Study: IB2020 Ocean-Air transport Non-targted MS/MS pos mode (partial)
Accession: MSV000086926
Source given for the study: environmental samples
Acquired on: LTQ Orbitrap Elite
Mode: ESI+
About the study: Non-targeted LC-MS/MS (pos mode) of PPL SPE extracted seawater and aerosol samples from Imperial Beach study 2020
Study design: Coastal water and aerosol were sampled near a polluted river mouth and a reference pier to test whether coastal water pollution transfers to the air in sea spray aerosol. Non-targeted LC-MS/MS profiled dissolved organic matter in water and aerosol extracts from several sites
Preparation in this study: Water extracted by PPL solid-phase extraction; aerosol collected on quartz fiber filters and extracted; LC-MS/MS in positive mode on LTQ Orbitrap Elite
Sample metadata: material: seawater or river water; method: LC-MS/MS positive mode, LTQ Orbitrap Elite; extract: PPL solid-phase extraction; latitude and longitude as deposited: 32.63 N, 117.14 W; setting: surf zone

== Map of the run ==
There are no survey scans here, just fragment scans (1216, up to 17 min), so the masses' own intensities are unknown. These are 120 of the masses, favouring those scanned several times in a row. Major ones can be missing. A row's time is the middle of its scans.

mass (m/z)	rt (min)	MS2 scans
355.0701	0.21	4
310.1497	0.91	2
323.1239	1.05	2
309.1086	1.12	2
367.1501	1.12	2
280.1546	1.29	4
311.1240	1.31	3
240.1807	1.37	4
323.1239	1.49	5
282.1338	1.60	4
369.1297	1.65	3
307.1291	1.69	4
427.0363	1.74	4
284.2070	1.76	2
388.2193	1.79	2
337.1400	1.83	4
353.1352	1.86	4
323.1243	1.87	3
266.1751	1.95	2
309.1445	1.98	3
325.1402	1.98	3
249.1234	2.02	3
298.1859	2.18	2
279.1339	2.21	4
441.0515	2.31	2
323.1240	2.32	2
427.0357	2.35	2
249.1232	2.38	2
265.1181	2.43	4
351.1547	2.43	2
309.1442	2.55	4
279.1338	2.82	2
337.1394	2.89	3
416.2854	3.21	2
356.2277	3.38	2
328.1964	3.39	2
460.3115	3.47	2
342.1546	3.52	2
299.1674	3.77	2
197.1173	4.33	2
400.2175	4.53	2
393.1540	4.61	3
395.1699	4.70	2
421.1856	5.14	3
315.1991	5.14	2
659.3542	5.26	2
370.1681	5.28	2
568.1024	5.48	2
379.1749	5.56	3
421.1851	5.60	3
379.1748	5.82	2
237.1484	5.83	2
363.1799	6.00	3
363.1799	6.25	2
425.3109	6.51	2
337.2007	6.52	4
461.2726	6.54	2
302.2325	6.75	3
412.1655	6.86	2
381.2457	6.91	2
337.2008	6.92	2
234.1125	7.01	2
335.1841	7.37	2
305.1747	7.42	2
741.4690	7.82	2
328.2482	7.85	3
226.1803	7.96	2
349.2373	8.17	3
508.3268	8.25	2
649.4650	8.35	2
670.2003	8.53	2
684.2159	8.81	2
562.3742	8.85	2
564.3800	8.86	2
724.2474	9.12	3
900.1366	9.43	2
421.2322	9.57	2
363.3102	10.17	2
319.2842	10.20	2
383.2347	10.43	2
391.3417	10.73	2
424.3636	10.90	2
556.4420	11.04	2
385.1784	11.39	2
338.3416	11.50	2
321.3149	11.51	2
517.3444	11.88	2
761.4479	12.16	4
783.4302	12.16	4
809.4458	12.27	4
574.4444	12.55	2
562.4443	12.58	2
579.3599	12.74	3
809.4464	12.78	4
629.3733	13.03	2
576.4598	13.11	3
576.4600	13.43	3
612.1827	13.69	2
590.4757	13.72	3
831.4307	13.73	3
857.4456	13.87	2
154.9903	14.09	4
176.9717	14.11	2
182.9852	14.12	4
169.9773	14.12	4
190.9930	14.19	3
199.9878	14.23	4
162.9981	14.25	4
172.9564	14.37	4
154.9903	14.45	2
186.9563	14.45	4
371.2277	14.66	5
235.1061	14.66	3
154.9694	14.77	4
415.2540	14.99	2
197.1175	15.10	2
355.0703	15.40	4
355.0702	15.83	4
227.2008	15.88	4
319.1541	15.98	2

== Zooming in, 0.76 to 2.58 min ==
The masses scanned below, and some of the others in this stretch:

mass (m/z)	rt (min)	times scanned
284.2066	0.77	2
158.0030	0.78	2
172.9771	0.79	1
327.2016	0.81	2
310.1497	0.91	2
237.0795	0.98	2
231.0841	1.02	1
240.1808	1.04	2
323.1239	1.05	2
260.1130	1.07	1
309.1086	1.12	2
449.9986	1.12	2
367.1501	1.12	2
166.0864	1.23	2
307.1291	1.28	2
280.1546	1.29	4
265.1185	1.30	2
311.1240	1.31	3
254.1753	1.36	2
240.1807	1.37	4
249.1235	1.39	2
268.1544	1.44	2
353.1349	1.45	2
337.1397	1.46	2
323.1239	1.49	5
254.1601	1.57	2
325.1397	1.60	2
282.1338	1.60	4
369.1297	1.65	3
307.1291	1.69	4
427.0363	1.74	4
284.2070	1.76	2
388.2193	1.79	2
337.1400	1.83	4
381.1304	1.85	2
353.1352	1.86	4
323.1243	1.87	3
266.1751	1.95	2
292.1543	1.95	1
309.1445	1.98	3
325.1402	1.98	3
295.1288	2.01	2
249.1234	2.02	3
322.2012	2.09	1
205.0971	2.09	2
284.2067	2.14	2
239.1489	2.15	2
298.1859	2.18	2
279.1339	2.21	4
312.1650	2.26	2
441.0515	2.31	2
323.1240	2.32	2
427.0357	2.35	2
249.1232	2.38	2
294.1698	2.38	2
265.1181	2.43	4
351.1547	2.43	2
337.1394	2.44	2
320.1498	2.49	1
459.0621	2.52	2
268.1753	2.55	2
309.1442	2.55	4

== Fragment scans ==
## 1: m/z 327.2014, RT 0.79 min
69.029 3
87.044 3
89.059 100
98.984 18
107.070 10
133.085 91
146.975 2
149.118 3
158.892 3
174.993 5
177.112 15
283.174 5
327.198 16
heptaethylene glycol, OCCOCCOCCOCCOCCOCCOCCO or a close isomer (C14H30O8, [M+H]+).
Chance of each structure for C14H30O8 [M+H]+:
- heptaethylene glycol, OCCOCCOCCOCCOCCOCCOCCO 49%
- none of these 51%
Assigned peaks:
- 89.059: C4H9O2+
- 107.070: C4H11O3+
- 133.085: C6H13O3+
- 177.112: C8H17O4+
- 283.174: C12H27O7+
- 327.198: C14H31O8+ (precursor)

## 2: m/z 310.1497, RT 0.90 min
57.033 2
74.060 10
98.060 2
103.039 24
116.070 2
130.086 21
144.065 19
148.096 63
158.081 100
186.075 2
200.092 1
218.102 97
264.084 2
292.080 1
The ion is C12H24NO8+.
Assigned peaks:
- 74.060: C3H8NO+
- 103.039: C4H7O3+
- 130.086: C6H12NO2+
- 144.065: C6H10NO3+
- 148.096: C6H14NO3+
- 158.081: C7H12NO3+
- 218.102: C9H16NO5+

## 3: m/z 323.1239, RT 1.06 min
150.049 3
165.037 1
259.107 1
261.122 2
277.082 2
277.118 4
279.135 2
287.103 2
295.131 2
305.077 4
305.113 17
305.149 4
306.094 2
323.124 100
The ion is C15H19N2O6+.
Assigned peaks:
- 259.107: C14H15N2O3+
- 261.122: C14H17N2O3+
- 277.118: C14H17N2O4+
- 305.113: C15H17N2O5+
- 323.124: C15H19N2O6+ (precursor)

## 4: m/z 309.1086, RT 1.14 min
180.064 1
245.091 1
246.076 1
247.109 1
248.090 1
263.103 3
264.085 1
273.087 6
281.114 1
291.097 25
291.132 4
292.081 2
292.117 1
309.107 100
The ion is C14H17N2O6+.
Chance of each structure:
- Indicaxanthin, O=C([O-])C1=CC(=CC=[N+]2CCCC2C(=O)O)CC(C(=O)O)N1 as [M+H]+ 21%
- O=C(O)C1=NC(C(=O)O)CC(C=CNC(CCCO)C(=O)O)=C1 as [M+H-H2O]+ 4%
- none of these 75%
Assigned peaks:
- 273.087: C14H13N2O4+
- 291.097: C14H15N2O5+
- 292.081: C14H14NO6+
- 309.107: C14H17N2O6+ (precursor)

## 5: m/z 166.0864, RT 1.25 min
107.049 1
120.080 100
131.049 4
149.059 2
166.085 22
The ion is C9H12NO2+.
Assigned peaks:
- 120.080: C8H10N+
- 131.049: C9H7O+
- 166.085: C9H12NO2+ (precursor)

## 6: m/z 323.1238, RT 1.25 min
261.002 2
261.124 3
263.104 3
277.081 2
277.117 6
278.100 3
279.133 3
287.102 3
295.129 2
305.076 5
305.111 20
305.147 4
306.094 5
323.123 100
The ion is C15H19N2O6+.
Assigned peaks:
- 277.081: C13H13N2O5+
- 277.117: C14H17N2O4+
- 279.133: C14H19N2O4+
- 287.102: C15H15N2O4+
- 295.129: C14H19N2O5+
- 305.111: C15H17N2O5+
- 323.123: C15H19N2O6+ (precursor)

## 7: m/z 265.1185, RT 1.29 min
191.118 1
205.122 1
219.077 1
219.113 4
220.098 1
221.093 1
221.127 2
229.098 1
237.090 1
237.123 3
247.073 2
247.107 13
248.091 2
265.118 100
The ion is C13H17N2O4+.
Assigned peaks:
- 191.118: C11H15N2O+
- 219.113: C12H15N2O2+
- 221.127: C12H17N2O2+
- 237.123: C12H17N2O3+
- 247.107: C13H15N2O3+
- 248.091: C13H14NO4+
- 265.118: C13H17N2O4+ (precursor)

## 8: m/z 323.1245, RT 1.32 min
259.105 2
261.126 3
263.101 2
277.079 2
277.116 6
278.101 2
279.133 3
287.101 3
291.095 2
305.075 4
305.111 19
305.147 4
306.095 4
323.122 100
The ion is C15H19N2O6+.
Assigned peaks:
- 263.101: C13H15N2O4+
- 277.116: C14H17N2O4+
- 278.101: C14H16NO5+
- 279.133: C14H19N2O4+
- 287.101: C15H15N2O4+
- 305.111: C15H17N2O5+
- 306.095: C15H16NO6+
- 323.122: C15H19N2O6+ (precursor)

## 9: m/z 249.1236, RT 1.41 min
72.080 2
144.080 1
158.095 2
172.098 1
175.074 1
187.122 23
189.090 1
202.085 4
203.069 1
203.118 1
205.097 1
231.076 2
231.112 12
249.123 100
Ion C13H17N2O3+, likely [M+H]+ of C13H16N2O3; structure open.
Assigned peaks:
- 72.080: C4H10N+
- 144.080: C10H10N+
- 158.095: C11H12N+
- 175.074: C11H11O2+
- 187.122: C12H15N2+
- 189.090: C12H13O2+
- 202.085: C12H12NO2+
- 203.069: C12H11O3+
- 203.118: C12H15N2O+
- 205.097: C11H13N2O2+
- 231.112: C13H15N2O2+
- 249.123: C13H17N2O3+ (precursor)

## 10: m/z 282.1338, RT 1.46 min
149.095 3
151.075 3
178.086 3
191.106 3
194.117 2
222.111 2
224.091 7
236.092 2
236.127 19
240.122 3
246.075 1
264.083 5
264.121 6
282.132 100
Ion C14H20NO5+, likely [M+H]+ of C14H19NO5; structure open. Likely class: Carboxylic acids and derivatives.
Assigned peaks:
- 149.095: C10H13O+
- 151.075: C9H11O2+
- 178.086: C10H12NO2+
- 191.106: C12H15O2+
- 194.117: C11H16NO2+
- 222.111: C12H16NO3+
- 224.091: C11H14NO4+
- 236.092: C12H14NO4+
- 236.127: C13H18NO3+
- 240.122: C12H18NO4+
- 264.121: C14H18NO4+
- 282.132: C14H20NO5+ (precursor)

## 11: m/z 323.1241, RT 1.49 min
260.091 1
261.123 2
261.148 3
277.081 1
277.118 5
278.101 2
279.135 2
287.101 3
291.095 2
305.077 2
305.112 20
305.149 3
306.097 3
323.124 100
The ion is C15H19N2O6+.
Assigned peaks:
- 260.091: C14H14NO4+
- 261.123: C14H17N2O3+
- 277.081: C13H13N2O5+
- 277.118: C14H17N2O4+
- 278.101: C14H16NO5+
- 287.101: C15H15N2O4+
- 305.112: C15H17N2O5+
- 323.124: C15H19N2O6+ (precursor)

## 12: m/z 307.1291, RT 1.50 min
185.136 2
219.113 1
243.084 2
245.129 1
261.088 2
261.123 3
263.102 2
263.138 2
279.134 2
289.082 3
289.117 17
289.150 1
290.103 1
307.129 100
The ion is C15H19N2O5+.
Assigned peaks:
- 219.113: C12H15N2O2+
- 261.123: C14H17N2O3+
- 263.102: C13H15N2O4+
- 263.138: C14H19N2O3+
- 289.117: C15H17N2O4+
- 307.129: C15H19N2O5+ (precursor)

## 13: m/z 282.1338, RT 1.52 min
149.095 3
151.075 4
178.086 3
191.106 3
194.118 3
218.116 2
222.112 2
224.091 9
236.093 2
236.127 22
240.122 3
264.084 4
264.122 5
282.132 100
Ion C14H20NO5+, likely [M+H]+ of C14H19NO5; structure open. Likely class: Carboxylic acids and derivatives.
Assigned peaks:
- 149.095: C10H13O+
- 151.075: C9H11O2+
- 178.086: C10H12NO2+
- 191.106: C12H15O2+
- 194.118: C11H16NO2+
- 218.116: C13H16NO2+
- 222.112: C12H16NO3+
- 224.091: C11H14NO4+
- 236.127: C13H18NO3+
- 240.122: C12H18NO4+
- 264.122: C14H18NO4+
- 282.132: C14H20NO5+ (precursor)

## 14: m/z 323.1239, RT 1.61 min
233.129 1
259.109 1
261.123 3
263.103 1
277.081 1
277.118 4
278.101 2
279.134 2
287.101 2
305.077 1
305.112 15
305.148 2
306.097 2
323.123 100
The ion is C15H19N2O6+.
Assigned peaks:
- 261.123: C14H17N2O3+
- 277.081: C13H13N2O5+
- 277.118: C14H17N2O4+
- 278.101: C14H16NO5+
- 287.101: C15H15N2O4+
- 305.112: C15H17N2O5+
- 306.097: C15H16NO6+
- 323.123: C15H19N2O6+ (precursor)

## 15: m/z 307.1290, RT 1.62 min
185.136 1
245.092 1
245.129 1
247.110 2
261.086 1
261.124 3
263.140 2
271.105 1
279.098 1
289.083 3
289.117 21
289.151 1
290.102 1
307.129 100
The ion is C15H19N2O5+.
Assigned peaks:
- 245.092: C13H13N2O3+
- 261.086: C13H13N2O4+
- 289.117: C15H17N2O4+
- 307.129: C15H19N2O5+ (precursor)

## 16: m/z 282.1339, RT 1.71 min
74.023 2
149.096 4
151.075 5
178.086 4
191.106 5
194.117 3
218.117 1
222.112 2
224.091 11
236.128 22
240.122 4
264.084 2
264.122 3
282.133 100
Ion C14H20NO5+, likely [M+H]+ of C14H19NO5; structure open.
Chance of each structure for C14H19NO5 [M+H]+:
- CC(=O)C=CC=C(C)C1CNC(C(=O)O)C1CC(=O)O (in silico) 22%
- none of these 78%
Assigned peaks:
- 74.023: C2H4NO2+
- 149.096: C10H13O+
- 151.075: C9H11O2+
- 178.086: C10H12NO2+
- 191.106: C12H15O2+
- 194.117: C11H16NO2+
- 218.117: C13H16NO2+
- 222.112: C12H16NO3+
- 224.091: C11H14NO4+
- 236.128: C13H18NO3+
- 240.122: C12H18NO4+
- 264.122: C14H18NO4+
- 282.133: C14H20NO5+ (precursor)

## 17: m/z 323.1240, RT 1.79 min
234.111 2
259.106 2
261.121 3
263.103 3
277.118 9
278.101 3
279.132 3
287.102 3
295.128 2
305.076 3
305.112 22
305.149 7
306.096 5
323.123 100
The ion is C15H19N2O6+.
Assigned peaks:
- 234.111: C13H16NO3+
- 259.106: C14H15N2O3+
- 261.121: C14H17N2O3+
- 277.118: C14H17N2O4+
- 278.101: C14H16NO5+
- 279.132: C14H19N2O4+
- 287.102: C15H15N2O4+
- 295.128: C14H19N2O5+
- 305.112: C15H17N2O5+
- 306.096: C15H16NO6+
- 323.123: C15H19N2O6+ (precursor)

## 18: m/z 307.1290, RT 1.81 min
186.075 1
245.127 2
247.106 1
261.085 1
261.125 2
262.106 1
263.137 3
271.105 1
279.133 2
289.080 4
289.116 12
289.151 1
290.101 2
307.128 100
The ion is C15H19N2O5+.
Assigned peaks:
- 186.075: C8H12NO4+
- 245.127: C14H17N2O2+
- 247.106: C13H15N2O3+
- 262.106: C14H16NO4+
- 263.137: C14H19N2O3+
- 279.133: C14H19N2O4+
- 289.116: C15H17N2O4+
- 290.101: C15H16NO5+
- 307.128: C15H19N2O5+ (precursor)

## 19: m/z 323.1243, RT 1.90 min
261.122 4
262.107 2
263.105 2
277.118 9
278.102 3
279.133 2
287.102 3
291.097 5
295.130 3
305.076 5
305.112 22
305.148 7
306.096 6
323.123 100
The ion is C15H19N2O6+.
Assigned peaks:
- 261.122: C14H17N2O3+
- 262.107: C14H16NO4+
- 277.118: C14H17N2O4+
- 278.102: C14H16NO5+
- 279.133: C14H19N2O4+
- 287.102: C15H15N2O4+
- 291.097: C14H15N2O5+
- 305.112: C15H17N2O5+
- 306.096: C15H16NO6+
- 323.123: C15H19N2O6+ (precursor)

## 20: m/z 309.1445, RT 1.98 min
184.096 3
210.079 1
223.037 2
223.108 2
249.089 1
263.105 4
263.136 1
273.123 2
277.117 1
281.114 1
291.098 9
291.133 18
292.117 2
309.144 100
The ion is C15H21N2O5+.
Assigned peaks:
- 184.096: C9H14NO3+
- 273.123: C15H17N2O3+
- 277.117: C14H17N2O4+
- 291.133: C15H19N2O4+
- 292.117: C15H18NO5+
- 309.144: C15H21N2O5+ (precursor)

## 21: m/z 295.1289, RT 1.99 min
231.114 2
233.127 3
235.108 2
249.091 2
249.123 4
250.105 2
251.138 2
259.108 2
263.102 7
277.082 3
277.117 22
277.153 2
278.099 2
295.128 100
The ion is C14H19N2O5+.
Assigned peaks:
- 233.127: C13H17N2O2+
- 251.138: C13H19N2O3+
- 263.102: C13H15N2O4+
- 277.117: C14H17N2O4+
- 295.128: C14H19N2O5+ (precursor)

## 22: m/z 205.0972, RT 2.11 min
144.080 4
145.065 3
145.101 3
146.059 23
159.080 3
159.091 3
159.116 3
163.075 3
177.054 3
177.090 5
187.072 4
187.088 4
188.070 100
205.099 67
Level 3: C11H12N2O2 | [M+H]+ | Tryptophan or isomer | c1cccc2[nH]cc(CC(N)C(=O)O)c12 Alternative with the same formula: O=C(O)CNCc1c[nH]c2ccccc12.
Assigned peaks:
- 144.080: C10H10N+
- 146.059: C9H8NO+
- 159.091: C10H11N2+
- 188.070: C11H10NO2+

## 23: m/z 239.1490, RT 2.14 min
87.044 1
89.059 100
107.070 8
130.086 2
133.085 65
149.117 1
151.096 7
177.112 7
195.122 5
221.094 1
The ion is C10H23O6+. May be an in-source fragment.
Assigned peaks:
- 89.059: C4H9O2+
- 107.070: C4H11O3+
- 133.085: C6H13O3+
- 151.096: C6H15O4+
- 177.112: C8H17O4+
- 195.122: C8H19O5+

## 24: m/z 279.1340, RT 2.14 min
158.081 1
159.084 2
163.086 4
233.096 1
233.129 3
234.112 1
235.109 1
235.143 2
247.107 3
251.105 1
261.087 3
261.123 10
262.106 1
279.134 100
The ion is C14H19N2O4+.
Assigned peaks:
- 158.081: C7H12NO3+
- 163.086: C9H11N2O+
- 234.112: C13H16NO3+
- 235.143: C13H19N2O2+
- 247.107: C13H15N2O3+
- 261.123: C14H17N2O3+
- 262.106: C14H16NO4+
- 279.134: C14H19N2O4+ (precursor)

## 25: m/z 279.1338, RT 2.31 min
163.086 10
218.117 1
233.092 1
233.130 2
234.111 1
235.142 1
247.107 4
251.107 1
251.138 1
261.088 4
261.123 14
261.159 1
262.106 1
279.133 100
The ion is C14H19N2O4+.
Assigned peaks:
- 163.086: C9H11N2O+
- 218.117: C13H16NO2+
- 233.092: C12H13N2O3+
- 234.111: C13H16NO3+
- 235.142: C13H19N2O2+
- 247.107: C13H15N2O3+
- 251.138: C13H19N2O3+
- 261.123: C14H17N2O3+
- 262.106: C14H16NO4+
- 279.133: C14H19N2O4+ (precursor)

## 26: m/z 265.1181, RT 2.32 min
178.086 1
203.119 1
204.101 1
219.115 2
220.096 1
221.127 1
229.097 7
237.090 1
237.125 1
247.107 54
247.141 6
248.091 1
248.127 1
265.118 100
Ion C13H17N2O4+, likely [M+H]+ of C13H16N2O4; structure open.
Assigned peaks:
- 229.097: C13H13N2O2+
- 247.107: C13H15N2O3+
- 265.118: C13H17N2O4+ (precursor)

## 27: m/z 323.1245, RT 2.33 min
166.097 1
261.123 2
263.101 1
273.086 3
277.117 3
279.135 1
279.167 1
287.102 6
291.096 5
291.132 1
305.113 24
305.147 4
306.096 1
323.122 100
The ion is C15H19N2O6+.
Assigned peaks:
- 261.123: C14H17N2O3+
- 263.101: C13H15N2O4+
- 273.086: C14H13N2O4+
- 277.117: C14H17N2O4+
- 287.102: C15H15N2O4+
- 291.096: C14H15N2O5+
- 305.113: C15H17N2O5+
- 306.096: C15H16NO6+
- 323.122: C15H19N2O6+ (precursor)

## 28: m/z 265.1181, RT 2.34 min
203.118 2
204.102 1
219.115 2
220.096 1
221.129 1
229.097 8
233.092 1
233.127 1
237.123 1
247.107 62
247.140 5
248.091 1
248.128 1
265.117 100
Ion C13H17N2O4+, likely [M+H]+ of C13H16N2O4; structure open.
Assigned peaks:
- 229.097: C13H13N2O2+
- 247.107: C13H15N2O3+
- 265.117: C13H17N2O4+ (precursor)

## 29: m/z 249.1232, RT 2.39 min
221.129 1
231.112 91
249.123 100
The ion is C13H17N2O3+.
Assigned peaks:
- 231.112: C13H15N2O2+
- 249.123: C13H17N2O3+ (precursor)

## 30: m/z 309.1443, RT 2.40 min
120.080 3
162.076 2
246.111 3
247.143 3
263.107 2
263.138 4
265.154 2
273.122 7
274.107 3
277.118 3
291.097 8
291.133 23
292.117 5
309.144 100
The ion is C15H21N2O5+.
Assigned peaks:
- 120.080: C8H10N+
- 162.076: C6H12NO4+
- 246.111: C14H16NO3+
- 247.143: C14H19N2O2+
- 263.138: C14H19N2O3+
- 265.154: C14H21N2O3+
- 273.122: C15H17N2O3+
- 274.107: C15H16NO4+
- 277.118: C14H17N2O4+
- 291.133: C15H19N2O4+
- 292.117: C15H18NO5+
- 309.144: C15H21N2O5+ (precursor)

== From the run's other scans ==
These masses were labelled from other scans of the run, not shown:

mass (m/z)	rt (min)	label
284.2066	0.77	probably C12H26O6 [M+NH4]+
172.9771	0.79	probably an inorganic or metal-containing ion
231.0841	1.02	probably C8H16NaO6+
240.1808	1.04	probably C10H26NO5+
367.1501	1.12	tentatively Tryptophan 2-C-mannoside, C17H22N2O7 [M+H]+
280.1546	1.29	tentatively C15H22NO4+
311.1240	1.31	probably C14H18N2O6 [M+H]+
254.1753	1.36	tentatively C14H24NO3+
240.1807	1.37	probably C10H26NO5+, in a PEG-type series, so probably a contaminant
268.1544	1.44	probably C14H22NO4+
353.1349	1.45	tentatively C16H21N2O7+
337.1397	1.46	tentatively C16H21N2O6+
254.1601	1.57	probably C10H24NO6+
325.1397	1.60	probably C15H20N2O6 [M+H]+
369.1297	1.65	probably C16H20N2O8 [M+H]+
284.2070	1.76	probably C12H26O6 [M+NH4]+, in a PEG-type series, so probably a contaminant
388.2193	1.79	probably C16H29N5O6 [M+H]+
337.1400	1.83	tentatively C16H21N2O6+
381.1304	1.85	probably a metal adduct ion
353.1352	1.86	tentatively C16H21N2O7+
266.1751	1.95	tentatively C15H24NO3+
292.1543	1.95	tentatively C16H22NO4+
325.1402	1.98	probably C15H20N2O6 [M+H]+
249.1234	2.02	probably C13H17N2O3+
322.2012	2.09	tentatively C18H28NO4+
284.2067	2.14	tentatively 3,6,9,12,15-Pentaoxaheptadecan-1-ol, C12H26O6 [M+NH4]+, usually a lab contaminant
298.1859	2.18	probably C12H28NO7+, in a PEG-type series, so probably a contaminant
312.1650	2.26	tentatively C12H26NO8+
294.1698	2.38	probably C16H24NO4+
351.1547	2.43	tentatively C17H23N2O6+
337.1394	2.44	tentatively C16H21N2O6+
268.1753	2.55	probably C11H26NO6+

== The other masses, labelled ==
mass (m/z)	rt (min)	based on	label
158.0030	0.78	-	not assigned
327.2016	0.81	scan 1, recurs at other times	heptaethylene glycol or an isomer, C14H30O8 [M+H]+, usually a lab contaminant (perhaps background, or a peak's tail)
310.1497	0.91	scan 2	C12H24NO8+
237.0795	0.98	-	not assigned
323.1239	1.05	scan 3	C15H19N2O6+
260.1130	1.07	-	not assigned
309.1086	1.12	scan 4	C14H17N2O6+
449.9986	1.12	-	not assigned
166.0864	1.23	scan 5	C9H12NO2+
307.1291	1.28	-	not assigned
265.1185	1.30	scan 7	C13H17N2O4+
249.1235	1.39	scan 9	probably C13H16N2O3 [M+H]+
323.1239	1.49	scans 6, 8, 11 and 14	C15H19N2O6+
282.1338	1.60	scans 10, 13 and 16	probably C14H19NO5 [M+H]+
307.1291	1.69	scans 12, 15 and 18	C15H19N2O5+
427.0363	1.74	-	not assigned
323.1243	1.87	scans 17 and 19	C15H19N2O6+
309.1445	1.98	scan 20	C15H21N2O5+
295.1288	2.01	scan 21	C14H19N2O5+
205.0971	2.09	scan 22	tentatively Tryptophan or an isomer, C11H12N2O2 [M+H]+
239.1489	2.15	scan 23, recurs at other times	C10H23O6+ (perhaps background, or a peak's tail)
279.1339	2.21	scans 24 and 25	C14H19N2O4+
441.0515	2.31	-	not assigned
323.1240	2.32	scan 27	C15H19N2O6+
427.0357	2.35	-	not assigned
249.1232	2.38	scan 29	C13H17N2O3+
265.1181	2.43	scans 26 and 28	probably C13H16N2O4 [M+H]+
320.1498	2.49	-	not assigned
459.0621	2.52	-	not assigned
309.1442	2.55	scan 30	C15H21N2O5+